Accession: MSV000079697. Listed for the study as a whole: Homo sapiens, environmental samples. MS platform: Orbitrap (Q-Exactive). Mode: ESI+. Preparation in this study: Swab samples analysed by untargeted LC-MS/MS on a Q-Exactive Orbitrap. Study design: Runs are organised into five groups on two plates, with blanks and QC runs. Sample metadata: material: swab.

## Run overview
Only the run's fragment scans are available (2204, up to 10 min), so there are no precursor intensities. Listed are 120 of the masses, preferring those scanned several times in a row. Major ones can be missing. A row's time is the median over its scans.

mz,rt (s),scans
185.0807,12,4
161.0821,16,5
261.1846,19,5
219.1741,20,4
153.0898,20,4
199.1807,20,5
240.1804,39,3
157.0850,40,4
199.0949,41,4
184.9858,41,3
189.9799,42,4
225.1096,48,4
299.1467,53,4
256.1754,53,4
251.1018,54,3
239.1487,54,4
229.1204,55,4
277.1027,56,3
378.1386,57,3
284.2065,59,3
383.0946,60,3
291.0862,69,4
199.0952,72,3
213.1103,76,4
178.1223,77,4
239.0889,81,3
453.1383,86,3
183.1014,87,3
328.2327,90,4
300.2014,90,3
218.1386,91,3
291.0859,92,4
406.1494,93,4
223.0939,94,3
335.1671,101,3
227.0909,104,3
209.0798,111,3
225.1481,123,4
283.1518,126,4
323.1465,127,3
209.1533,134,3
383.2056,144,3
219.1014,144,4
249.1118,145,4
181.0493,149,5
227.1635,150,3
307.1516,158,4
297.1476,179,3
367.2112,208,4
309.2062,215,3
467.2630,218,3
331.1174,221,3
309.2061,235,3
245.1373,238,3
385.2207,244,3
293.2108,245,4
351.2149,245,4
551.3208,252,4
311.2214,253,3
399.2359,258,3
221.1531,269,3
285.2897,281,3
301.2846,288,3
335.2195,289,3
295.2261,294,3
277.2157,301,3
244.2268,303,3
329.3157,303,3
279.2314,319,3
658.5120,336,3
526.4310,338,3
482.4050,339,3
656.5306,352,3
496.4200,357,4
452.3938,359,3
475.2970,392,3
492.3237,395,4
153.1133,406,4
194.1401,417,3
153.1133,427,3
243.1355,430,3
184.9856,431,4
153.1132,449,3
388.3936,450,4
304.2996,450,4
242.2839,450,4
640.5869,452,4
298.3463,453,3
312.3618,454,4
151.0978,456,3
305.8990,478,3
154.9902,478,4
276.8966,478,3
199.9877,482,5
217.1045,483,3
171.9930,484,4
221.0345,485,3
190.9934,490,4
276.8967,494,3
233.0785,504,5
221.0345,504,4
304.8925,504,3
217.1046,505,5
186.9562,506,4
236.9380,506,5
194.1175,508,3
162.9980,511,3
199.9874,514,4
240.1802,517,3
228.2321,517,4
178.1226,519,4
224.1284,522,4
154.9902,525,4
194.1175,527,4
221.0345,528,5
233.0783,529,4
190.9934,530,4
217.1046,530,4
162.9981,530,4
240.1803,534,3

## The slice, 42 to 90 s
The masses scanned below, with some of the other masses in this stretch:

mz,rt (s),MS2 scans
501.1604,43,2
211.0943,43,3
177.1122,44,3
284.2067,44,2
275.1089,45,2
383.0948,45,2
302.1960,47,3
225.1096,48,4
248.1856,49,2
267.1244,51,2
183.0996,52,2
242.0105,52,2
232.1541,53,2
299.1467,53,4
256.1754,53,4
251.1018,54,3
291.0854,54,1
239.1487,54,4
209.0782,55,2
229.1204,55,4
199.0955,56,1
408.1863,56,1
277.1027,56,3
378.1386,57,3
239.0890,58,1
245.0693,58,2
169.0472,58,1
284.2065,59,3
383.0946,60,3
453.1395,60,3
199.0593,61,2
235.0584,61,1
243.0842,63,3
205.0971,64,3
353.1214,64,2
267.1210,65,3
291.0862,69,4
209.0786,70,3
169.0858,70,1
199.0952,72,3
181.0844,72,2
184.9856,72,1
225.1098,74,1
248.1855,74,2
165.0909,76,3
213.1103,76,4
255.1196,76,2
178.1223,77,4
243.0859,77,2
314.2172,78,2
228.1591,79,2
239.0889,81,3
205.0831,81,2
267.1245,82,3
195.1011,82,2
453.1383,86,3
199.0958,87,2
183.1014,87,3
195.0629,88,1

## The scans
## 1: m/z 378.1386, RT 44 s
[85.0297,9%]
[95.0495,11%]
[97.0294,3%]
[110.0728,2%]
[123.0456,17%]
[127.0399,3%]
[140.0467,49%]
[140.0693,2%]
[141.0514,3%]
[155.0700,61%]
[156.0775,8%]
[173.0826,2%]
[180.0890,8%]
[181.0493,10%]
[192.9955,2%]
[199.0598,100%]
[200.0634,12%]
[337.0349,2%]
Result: [M+NH4]+ of C15H20O10: Glucosyringic acid, COc1cc(C(=O)O)cc(OC)c1OC1OC(CO)C(O)C(O)C1O, or an isomer much like it. Likely class: Tannins.
Assigned peaks:
- m/z 95.0495 C6H7O+
- m/z 140.0467 C7H8O3+•
- m/z 155.0700 C8H11O3+
- m/z 181.0493 C9H9O4+
- m/z 199.0598 C9H11O5+
Structure candidates for C15H20O10 [M+NH4]+, most likely first:
- Glucosyringic acid, COc1cc(C(=O)O)cc(OC)c1OC1OC(CO)C(O)C(O)C1O: 40%
- Benzoic acid + 1O, 2MeO, O-Hex, COc1cc(C(=O)OC2OC(CO)C(O)C(O)C2O)cc(OC)c1O: 12%
- not listed: 48%

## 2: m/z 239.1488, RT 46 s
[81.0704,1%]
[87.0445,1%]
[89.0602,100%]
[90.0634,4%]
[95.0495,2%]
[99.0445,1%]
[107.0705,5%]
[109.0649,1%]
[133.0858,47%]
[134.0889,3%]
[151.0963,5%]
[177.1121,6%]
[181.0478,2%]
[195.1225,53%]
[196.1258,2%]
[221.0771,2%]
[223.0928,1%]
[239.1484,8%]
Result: Ion formula C10H23O6+; adduct and structure open. Likely class: Organooxygen compounds. Possibly formed in the source.
Assigned peaks:
- m/z 89.0602 C4H9O2+
- m/z 107.0705 C4H11O3+
- m/z 133.0858 C6H13O3+
- m/z 151.0963 C6H15O4+ loss of C4H8O2
- m/z 177.1121 C8H17O4+ loss of C2H6O2
- m/z 195.1225 C8H19O5+ loss of C2H4O
- m/z 239.1484 precursor

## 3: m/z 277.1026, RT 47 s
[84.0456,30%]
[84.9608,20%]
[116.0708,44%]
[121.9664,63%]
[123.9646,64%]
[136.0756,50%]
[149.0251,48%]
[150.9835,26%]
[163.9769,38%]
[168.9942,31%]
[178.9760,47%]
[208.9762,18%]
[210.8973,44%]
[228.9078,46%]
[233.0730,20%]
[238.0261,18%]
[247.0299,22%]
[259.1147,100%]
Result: Low-mass fragments fit 116.0708 C5H10NO2+.

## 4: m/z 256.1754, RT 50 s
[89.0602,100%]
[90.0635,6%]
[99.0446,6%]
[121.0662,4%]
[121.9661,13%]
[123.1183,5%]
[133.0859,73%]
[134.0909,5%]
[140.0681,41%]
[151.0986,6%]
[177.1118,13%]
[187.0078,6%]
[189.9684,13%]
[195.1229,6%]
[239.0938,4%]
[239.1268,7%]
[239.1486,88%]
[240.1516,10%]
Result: Likely pentaethylene glycol, OCCOCCOCCOCCOCCO (C10H22O6, [M+NH4]+). Likely class: Organooxygen compounds.
Assigned peaks:
- m/z 89.0602 C4H9O2+ (piece *CCOCCO)
- m/z 99.0446 C5H7O2+
- m/z 133.0859 C6H13O3+ (piece *CCOCCOCCO)
- m/z 177.1118 C8H17O4+ (piece *CCOCCOCCOCCO)
- m/z 195.1229 C8H19O5+ (piece *OCCOCCOCCOCCO)
- m/z 239.1486 C10H23O6+ loss of NH3
Structure candidates for C10H22O6 [M+NH4]+, most likely first:
- pentaethylene glycol, OCCOCCOCCOCCOCCO: 80%
- not listed: 20%

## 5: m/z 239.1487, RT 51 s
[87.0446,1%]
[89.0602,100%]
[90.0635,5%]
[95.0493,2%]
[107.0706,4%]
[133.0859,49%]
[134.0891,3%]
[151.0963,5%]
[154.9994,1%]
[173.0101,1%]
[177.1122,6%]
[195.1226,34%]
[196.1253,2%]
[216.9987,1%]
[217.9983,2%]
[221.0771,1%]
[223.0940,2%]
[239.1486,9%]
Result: Elutes with scan 4, and the two masses fit one molecule, C10H22O6, as [M+NH4]+ there and [M+H]+ here. So this ion is probably C10H23O6+.
Assigned peaks:
- m/z 89.0602 C4H9O2+
- m/z 133.0859 C6H13O3+
- m/z 151.0963 C6H15O4+ loss of C4H8O2
- m/z 177.1122 C8H17O4+ loss of C2H6O2
- m/z 195.1226 C8H19O5+ loss of C2H4O
- m/z 239.1486 precursor

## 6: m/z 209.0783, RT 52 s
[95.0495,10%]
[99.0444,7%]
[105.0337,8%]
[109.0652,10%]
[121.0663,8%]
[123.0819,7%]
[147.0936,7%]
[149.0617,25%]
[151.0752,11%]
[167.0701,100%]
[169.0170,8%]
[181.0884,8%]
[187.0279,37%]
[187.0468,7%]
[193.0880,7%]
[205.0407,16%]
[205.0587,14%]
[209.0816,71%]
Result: Low-mass fragments fit 109.0652 C7H9O+, 99.0444 C5H7O2+, 95.0495 C6H7O+.

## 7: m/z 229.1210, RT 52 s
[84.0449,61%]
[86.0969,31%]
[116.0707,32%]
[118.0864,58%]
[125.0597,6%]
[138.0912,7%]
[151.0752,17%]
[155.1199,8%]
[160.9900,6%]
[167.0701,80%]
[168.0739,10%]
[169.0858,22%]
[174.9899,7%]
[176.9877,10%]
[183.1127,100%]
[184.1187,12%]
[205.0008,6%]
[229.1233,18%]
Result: Neutral losses: C6H6 to 151.0752. Low-mass fragments fit 125.0597 C7H9O2+, 86.0969 C5H12N+. Commonly read as 86.0969 (leucine or isoleucine immonium), though other structures fit.

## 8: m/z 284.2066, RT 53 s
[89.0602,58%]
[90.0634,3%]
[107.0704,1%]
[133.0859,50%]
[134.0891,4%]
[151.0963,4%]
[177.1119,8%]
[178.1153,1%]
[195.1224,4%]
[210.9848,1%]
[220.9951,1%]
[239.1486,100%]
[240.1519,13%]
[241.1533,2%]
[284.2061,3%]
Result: Tentatively 3,6,9,12,15-Pentaoxaheptadecan-1-ol, CCOCCOCCOCCOCCOCCO (C12H26O6, [M+NH4]+). Likely class: Organooxygen compounds.
Assigned peaks:
- m/z 89.0602 C4H9O2+
- m/z 133.0859 C6H13O3+
- m/z 151.0963 C6H15O4+
- m/z 195.1224 C8H19O5+ loss of C4H11NO
- m/z 239.1486 C10H23O6+ loss of C2H7N
- m/z 284.2061 precursor
Structure candidates for C12H26O6 [M+NH4]+, most likely first:
- 3,6,9,12,15-Pentaoxaheptadecan-1-ol, CCOCCOCCOCCOCCOCCO: 55%
- not listed: 45%

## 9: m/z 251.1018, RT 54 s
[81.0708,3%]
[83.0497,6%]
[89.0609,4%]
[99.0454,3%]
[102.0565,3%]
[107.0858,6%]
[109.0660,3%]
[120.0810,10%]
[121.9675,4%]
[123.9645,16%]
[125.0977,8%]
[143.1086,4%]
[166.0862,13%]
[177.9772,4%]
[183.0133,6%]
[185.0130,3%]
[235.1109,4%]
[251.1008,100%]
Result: Low-mass fragments fit 120.0810 C8H10N+, 107.0858 C8H11+, 83.0497 C5H7O+. Commonly read as 120.0810 (phenylalanine immonium), though other structures fit.

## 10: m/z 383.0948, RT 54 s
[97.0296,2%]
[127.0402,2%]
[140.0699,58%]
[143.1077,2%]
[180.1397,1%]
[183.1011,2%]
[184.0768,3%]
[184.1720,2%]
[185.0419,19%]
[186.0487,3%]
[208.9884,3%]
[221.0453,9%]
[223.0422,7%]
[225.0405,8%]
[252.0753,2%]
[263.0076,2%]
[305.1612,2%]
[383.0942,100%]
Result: Appears at about the same time as scan 1, and together they fit one molecule, C15H20O10, as [M+NH4]+ there and [M+Na]+ here. So this ion is probably C15H20NaO10+.

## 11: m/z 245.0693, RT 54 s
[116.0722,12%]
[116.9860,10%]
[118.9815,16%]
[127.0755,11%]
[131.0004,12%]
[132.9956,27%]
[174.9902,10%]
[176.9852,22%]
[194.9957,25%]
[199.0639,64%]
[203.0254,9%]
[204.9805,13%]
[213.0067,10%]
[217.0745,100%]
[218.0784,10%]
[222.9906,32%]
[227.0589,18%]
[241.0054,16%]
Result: Likely metal adduct ion. This scan alone may not settle the call.

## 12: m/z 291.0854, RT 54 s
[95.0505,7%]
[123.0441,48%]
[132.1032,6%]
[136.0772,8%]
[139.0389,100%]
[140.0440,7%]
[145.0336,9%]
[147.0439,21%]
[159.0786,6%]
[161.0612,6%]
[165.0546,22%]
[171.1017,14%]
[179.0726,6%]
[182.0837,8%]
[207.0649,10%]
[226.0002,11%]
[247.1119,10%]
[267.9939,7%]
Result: [M+H]+ of C15H14O6; probably epicatechin, Oc1cc(O)c2c(c1)OC(c1ccc(O)c(O)c1)C(O)C2 or a near isomer. Likely class: Flavonoids.
Assigned peaks:
- m/z 123.0441 C7H7O2+
- m/z 139.0389 C7H7O3+
- m/z 147.0439 C9H7O2+
- m/z 165.0546 C9H9O3+
- m/z 207.0649 C11H11O4+ loss of C4H4O2
Structure candidates for C15H14O6 [M+H]+, most likely first:
- epicatechin, Oc1cc(O)c2c(c1)OC(c1ccc(O)c(O)c1)C(O)C2: 49%
- Oc1cc(O)c(CC2OC2c2ccc(O)c(O)c2)c(O)c1: 3%
- not listed: 48%

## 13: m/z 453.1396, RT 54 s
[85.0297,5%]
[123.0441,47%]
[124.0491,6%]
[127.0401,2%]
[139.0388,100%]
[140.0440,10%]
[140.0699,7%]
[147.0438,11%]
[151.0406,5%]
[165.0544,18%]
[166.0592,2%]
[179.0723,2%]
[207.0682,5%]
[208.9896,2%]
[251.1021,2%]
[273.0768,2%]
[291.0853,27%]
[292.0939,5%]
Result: Tentatively Catechin 7-O-glucopyranoside, OCC1OC(Oc2cc(O)c3c(c2)OC(c2ccc(O)c(O)c2)C(O)C3)C(O)C(O)C1O or a related isomer (C21H24O11, [M+H]+). Likely class: Flavonoids.
Assigned peaks:
- m/z 123.0441 C7H7O2+
- m/z 139.0388 C7H7O3+
- m/z 147.0438 C9H7O2+
- m/z 165.0544 C9H9O3+

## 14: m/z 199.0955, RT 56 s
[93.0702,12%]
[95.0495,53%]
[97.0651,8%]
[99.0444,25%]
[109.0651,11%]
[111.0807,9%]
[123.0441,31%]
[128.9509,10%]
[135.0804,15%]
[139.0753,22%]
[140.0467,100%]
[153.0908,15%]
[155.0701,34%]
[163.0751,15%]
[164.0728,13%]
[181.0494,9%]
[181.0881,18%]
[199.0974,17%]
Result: C10H15O4+; most likely C10H14O4 as [M+H]+. No structure assigned. This scan alone may not settle the call.
Assigned peaks:
- m/z 93.0702 C7H9+
- m/z 95.0495 C6H7O+
- m/z 97.0651 C6H9O+
- m/z 99.0444 C5H7O2+
- m/z 109.0651 C7H9O+ loss of C3H6O3
- m/z 111.0807 C7H11O+ loss of C3H4O3
- m/z 123.0441 C7H7O2+ loss of C3H8O2
- m/z 135.0804 C9H11O+ loss of CH2O2 + H2O
- m/z 139.0753 C8H11O2+ loss of C2H4O2
- m/z 140.0467 C7H8O3+•
- m/z 153.0908 C9H13O2+ loss of CH2O2
- m/z 155.0701 C8H11O3+ loss of C2H4O
- m/z 163.0751 C10H11O2+ loss of 2 H2O
- m/z 199.0974 precursor

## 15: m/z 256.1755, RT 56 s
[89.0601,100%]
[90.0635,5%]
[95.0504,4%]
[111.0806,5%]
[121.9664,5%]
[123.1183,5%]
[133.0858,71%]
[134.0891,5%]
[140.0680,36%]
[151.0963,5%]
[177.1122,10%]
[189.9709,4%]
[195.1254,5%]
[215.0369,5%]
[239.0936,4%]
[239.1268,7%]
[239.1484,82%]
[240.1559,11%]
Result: Likely pentaethylene glycol, OCCOCCOCCOCCOCCO (C10H22O6, [M+NH4]+). Likely class: Organooxygen compounds.
Assigned peaks:
- m/z 89.0601 C4H9O2+ (piece *CCOCCO)
- m/z 111.0806 C7H11O+
- m/z 133.0858 C6H13O3+ (piece *CCOCCOCCO)
- m/z 151.0963 C6H15O4+ (piece *OCCOCCOCCO)
- m/z 177.1122 C8H17O4+ (piece *CCOCCOCCOCCO)
- m/z 239.1484 C10H23O6+ loss of NH3
Structure candidates for C10H22O6 [M+NH4]+, most likely first:
- pentaethylene glycol, OCCOCCOCCOCCOCCO: 81%
- not listed: 19%

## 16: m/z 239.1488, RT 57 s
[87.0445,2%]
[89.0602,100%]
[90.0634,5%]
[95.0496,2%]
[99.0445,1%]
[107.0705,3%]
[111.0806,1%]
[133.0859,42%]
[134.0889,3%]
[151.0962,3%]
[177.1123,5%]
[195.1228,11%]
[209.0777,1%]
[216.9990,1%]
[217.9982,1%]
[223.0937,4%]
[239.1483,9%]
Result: Elutes with scan 4, and the two masses fit one molecule, C10H22O6, as [M+NH4]+ there and [M+H]+ here. The ion is then C10H23O6+.
Assigned peaks:
- m/z 89.0602 C4H9O2+
- m/z 133.0859 C6H13O3+
- m/z 177.1123 C8H17O4+ loss of C2H6O2
- m/z 195.1228 C8H19O5+ loss of C2H4O
- m/z 239.1483 precursor

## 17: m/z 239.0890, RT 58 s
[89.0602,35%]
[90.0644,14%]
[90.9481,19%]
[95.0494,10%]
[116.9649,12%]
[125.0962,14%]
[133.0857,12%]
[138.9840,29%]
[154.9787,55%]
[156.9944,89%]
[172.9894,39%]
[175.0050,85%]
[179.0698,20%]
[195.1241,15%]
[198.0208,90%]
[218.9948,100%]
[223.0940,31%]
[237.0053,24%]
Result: Ion formula probably C10H16NaO5+. This scan alone may not settle the call. Much of the strong signal is not assigned to this ion.

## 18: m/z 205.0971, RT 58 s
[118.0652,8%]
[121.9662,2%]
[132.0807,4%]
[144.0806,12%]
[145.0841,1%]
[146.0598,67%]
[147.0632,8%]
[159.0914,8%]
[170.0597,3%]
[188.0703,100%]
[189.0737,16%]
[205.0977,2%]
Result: C11H12N2O2, seen as [M+H]+. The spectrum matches Tryptophan, NC(Cc1c[nH]c2ccccc12)C(=O)O (MSI level 2). Ambiguous: O=C(O)CNCc1c[nH]c2ccccc12 fits too. Belongs to Indoles and derivatives.
Assigned peaks:
- m/z 118.0652 C8H8N+ loss of C3H5NO2
- m/z 132.0807 C9H10N+ loss of C2H3NO2
- m/z 144.0806 C10H10N+ loss of CH3NO2
- m/z 146.0598 C9H8NO+ loss of C2H5NO
- m/z 159.0914 C10H11N2+ loss of CH2O2
- m/z 170.0597 C11H8NO+ loss of H2O + NH3
- m/z 188.0703 C11H10NO2+ loss of NH3
- m/z 205.0977 precursor

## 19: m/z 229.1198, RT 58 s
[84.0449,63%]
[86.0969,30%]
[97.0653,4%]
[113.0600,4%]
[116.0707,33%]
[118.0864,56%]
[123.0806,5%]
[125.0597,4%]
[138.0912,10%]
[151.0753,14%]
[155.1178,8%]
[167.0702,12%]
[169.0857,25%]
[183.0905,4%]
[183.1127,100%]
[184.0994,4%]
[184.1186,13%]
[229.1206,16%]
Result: Low-mass fragments fit 138.0912 C8H12NO+, 123.0806 C8H11O+, 118.0864 C5H12NO2+, 116.0707 C5H10NO2+, 86.0969 C5H12N+, 84.0449 C4H6NO+. Commonly read as 86.0969 (leucine or isoleucine immonium), 84.0449 (glutamate or glutamine fragment), though other structures fit.

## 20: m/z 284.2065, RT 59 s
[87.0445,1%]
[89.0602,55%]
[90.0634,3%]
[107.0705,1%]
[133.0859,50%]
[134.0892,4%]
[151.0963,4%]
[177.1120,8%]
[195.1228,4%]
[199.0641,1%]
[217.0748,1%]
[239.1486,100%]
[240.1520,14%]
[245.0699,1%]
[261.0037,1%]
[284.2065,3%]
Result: Tentatively 3,6,9,12,15-Pentaoxaheptadecan-1-ol, CCOCCOCCOCCOCCOCCO (C12H26O6, [M+NH4]+). Likely class: Organooxygen compounds.
Assigned peaks:
- m/z 89.0602 C4H9O2+
- m/z 133.0859 C6H13O3+
- m/z 151.0963 C6H15O4+
- m/z 239.1486 C10H23O6+ loss of C2H7N
- m/z 284.2065 precursor
Structure candidates for C12H26O6 [M+NH4]+, most likely first:
- 3,6,9,12,15-Pentaoxaheptadecan-1-ol, CCOCCOCCOCCOCCOCCO: 55%
- not listed: 45%

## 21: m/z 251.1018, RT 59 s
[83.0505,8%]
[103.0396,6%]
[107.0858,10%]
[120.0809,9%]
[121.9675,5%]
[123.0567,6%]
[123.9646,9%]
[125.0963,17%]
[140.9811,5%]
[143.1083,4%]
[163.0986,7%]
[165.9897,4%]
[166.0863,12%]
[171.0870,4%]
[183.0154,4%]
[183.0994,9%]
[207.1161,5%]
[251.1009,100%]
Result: Low-mass fragments fit 125.0963 C8H13O+, 120.0809 C8H10N+, 107.0858 C8H11+, 103.0396 C4H7O3+. Commonly read as 120.0809 (phenylalanine immonium), though other structures fit. Ranked ion formulas (unconfirmed): C12H15N2O4+, score 0.11.

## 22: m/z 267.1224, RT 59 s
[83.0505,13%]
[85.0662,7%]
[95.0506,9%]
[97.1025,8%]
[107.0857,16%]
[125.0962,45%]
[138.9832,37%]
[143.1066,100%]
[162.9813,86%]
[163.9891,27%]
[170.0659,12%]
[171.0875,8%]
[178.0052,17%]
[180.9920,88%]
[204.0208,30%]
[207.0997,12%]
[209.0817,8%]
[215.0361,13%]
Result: Low-mass fragments fit 143.1066 C8H15O2+, 125.0962 C8H13O+, 107.0857 C8H11+.

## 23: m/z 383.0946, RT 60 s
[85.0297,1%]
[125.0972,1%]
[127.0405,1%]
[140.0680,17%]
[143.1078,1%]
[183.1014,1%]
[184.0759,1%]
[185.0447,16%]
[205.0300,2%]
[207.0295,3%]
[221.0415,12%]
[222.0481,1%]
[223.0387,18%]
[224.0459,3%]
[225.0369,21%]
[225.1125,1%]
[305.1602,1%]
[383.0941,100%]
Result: This mass peaks at the same time as that of scan 1, and the two masses fit one molecule, C15H20O10, as [M+NH4]+ there and [M+Na]+ here. So this ion is probably C15H20NaO10+.
Assigned peaks:
- m/z 125.0972 C8H13O+
- m/z 143.1078 C8H15O2+
- m/z 183.1014 C10H15O3+
- m/z 185.0447 C8H9O5+
- m/z 207.0295 C10H7O5+
- m/z 221.0415 C9H10NaO5+
- m/z 225.0369 C8H10NaO6+
- m/z 225.1125 C12H17O4+
- m/z 383.0941 precursor

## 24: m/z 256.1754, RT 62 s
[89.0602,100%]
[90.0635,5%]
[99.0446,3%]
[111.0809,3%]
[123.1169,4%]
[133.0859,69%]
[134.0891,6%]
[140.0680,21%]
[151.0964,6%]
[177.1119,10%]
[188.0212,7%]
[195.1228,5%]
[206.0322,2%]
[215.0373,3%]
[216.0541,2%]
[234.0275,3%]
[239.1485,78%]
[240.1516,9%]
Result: Likely pentaethylene glycol, OCCOCCOCCOCCOCCO (C10H22O6, [M+NH4]+). Likely class: Organooxygen compounds.
Assigned peaks:
- m/z 89.0602 C4H9O2+ (piece *CCOCCO)
- m/z 123.1169 C9H15+
- m/z 133.0859 C6H13O3+ (piece *CCOCCOCCO)
- m/z 151.0964 C6H15O4+ (piece *OCCOCCOCCO)
- m/z 177.1119 C8H17O4+ (piece *CCOCCOCCOCCO)
- m/z 195.1228 C8H19O5+ (piece *OCCOCCOCCOCCO)
- m/z 239.1485 C10H23O6+ loss of NH3
Structure candidates for C10H22O6 [M+NH4]+, most likely first:
- pentaethylene glycol, OCCOCCOCCOCCOCCO: 81%
- not listed: 19%

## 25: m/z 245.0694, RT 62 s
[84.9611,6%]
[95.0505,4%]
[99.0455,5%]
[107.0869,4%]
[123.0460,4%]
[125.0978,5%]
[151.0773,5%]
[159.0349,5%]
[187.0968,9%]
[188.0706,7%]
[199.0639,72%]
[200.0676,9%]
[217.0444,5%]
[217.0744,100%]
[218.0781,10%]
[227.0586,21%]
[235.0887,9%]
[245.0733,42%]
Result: Likely metal adduct ion.

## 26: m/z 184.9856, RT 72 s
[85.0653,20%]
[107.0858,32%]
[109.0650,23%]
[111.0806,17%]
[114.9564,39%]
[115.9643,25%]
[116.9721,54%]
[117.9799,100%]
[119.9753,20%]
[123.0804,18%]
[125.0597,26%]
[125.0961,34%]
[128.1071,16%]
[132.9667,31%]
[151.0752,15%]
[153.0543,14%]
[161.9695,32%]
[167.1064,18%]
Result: Not annotated.

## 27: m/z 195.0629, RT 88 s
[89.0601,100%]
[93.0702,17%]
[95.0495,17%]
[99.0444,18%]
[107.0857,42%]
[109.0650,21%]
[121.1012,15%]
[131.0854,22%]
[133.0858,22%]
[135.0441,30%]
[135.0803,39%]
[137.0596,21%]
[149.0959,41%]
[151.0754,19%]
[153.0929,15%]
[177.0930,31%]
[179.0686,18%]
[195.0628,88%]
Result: Ion formula C8H12NaO4+; adduct and structure open. Another ion of the same compound would help confirm this.
Assigned peaks:
- m/z 89.0601 C4H9O2+
- m/z 93.0702 C7H9+
- m/z 95.0495 C6H7O+
- m/z 99.0444 C5H7O2+ loss of C3H5NaO2
- m/z 109.0650 C7H9O+ loss of CH3NaO3
- m/z 135.0441 C8H7O2+
- m/z 137.0596 C8H9O2+
- m/z 195.0628 precursor

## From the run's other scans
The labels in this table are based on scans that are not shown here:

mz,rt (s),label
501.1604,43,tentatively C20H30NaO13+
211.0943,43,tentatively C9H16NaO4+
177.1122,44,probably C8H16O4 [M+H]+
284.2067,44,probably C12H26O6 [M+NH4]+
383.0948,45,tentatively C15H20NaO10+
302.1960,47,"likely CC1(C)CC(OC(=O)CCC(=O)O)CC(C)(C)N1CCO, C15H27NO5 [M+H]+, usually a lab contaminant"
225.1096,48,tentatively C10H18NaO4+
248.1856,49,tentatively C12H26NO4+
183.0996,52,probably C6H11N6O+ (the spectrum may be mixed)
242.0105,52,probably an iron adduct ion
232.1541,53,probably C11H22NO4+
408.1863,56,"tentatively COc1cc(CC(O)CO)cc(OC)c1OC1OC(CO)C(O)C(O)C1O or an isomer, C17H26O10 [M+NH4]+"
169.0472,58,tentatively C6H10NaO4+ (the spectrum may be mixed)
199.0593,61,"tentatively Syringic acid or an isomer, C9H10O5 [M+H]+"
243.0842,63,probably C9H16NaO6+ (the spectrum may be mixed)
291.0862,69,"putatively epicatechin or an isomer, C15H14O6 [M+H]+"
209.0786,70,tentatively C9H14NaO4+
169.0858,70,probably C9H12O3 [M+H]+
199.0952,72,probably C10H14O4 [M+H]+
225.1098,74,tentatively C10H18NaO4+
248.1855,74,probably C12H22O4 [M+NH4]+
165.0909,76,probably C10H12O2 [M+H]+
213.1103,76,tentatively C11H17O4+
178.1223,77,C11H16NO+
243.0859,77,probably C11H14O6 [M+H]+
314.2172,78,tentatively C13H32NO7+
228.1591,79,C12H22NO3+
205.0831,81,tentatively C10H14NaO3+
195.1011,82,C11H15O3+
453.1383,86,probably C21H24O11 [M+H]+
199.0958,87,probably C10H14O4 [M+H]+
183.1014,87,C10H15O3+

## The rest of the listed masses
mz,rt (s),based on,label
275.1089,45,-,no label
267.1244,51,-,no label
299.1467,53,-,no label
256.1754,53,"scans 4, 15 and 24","likely pentaethylene glycol, C10H22O6 [M+NH4]+, usually a lab contaminant"
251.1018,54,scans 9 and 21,no label
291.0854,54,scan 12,"likely epicatechin or an isomer, C15H14O6 [M+H]+"
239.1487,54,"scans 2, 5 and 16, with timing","probably [M+H]+ of the molecule that gives 256.1754 (likely pentaethylene glycol), usually a lab contaminant"
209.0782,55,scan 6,no label
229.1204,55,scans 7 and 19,no label
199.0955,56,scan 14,probably C10H14O4 [M+H]+
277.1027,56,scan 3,no label
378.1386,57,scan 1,"Glucosyringic acid or an isomer, C15H20O10 [M+NH4]+"
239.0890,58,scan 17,tentatively C10H16NaO5+ (the spectrum may be mixed)
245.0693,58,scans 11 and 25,probably a metal adduct ion
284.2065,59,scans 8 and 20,"tentatively 3,6,9,12,15-Pentaoxaheptadecan-1-ol, C12H26O6 [M+NH4]+, usually a lab contaminant"
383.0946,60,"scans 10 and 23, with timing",probably [M+Na]+ of the molecule that gives 378.1386 (Glucosyringic acid or an isomer)
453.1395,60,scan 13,"tentatively Catechin 7-O-glucopyranoside or an isomer, C21H24O11 [M+H]+"
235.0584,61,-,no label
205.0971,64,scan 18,"putatively Tryptophan or an isomer, C11H12N2O2 [M+H]+"
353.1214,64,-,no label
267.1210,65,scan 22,no label
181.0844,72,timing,probably [M+H-H2O]+ of the molecule that gives 199.0952 (C10H14O4)
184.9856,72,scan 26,no label
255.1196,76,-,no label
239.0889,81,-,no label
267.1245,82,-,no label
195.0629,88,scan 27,probably C8H12NaO4+

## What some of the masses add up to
- At 53 s, 2 masses probably come from one molecule, likely pentaethylene glycol (C10H22O6), usually a lab contaminant: 256.1754 [M+NH4]+ and 239.1487 [M+H]+.
- At 57 s, 2 masses probably come from one molecule, Glucosyringic acid or an isomer (C15H20O10): 378.1386 [M+NH4]+ and 383.0946 [M+Na]+.
- At 72 s, 2 masses probably come from one molecule, C10H14O4: 199.0952 [M+H]+ and 181.0844 [M+H-H2O]+.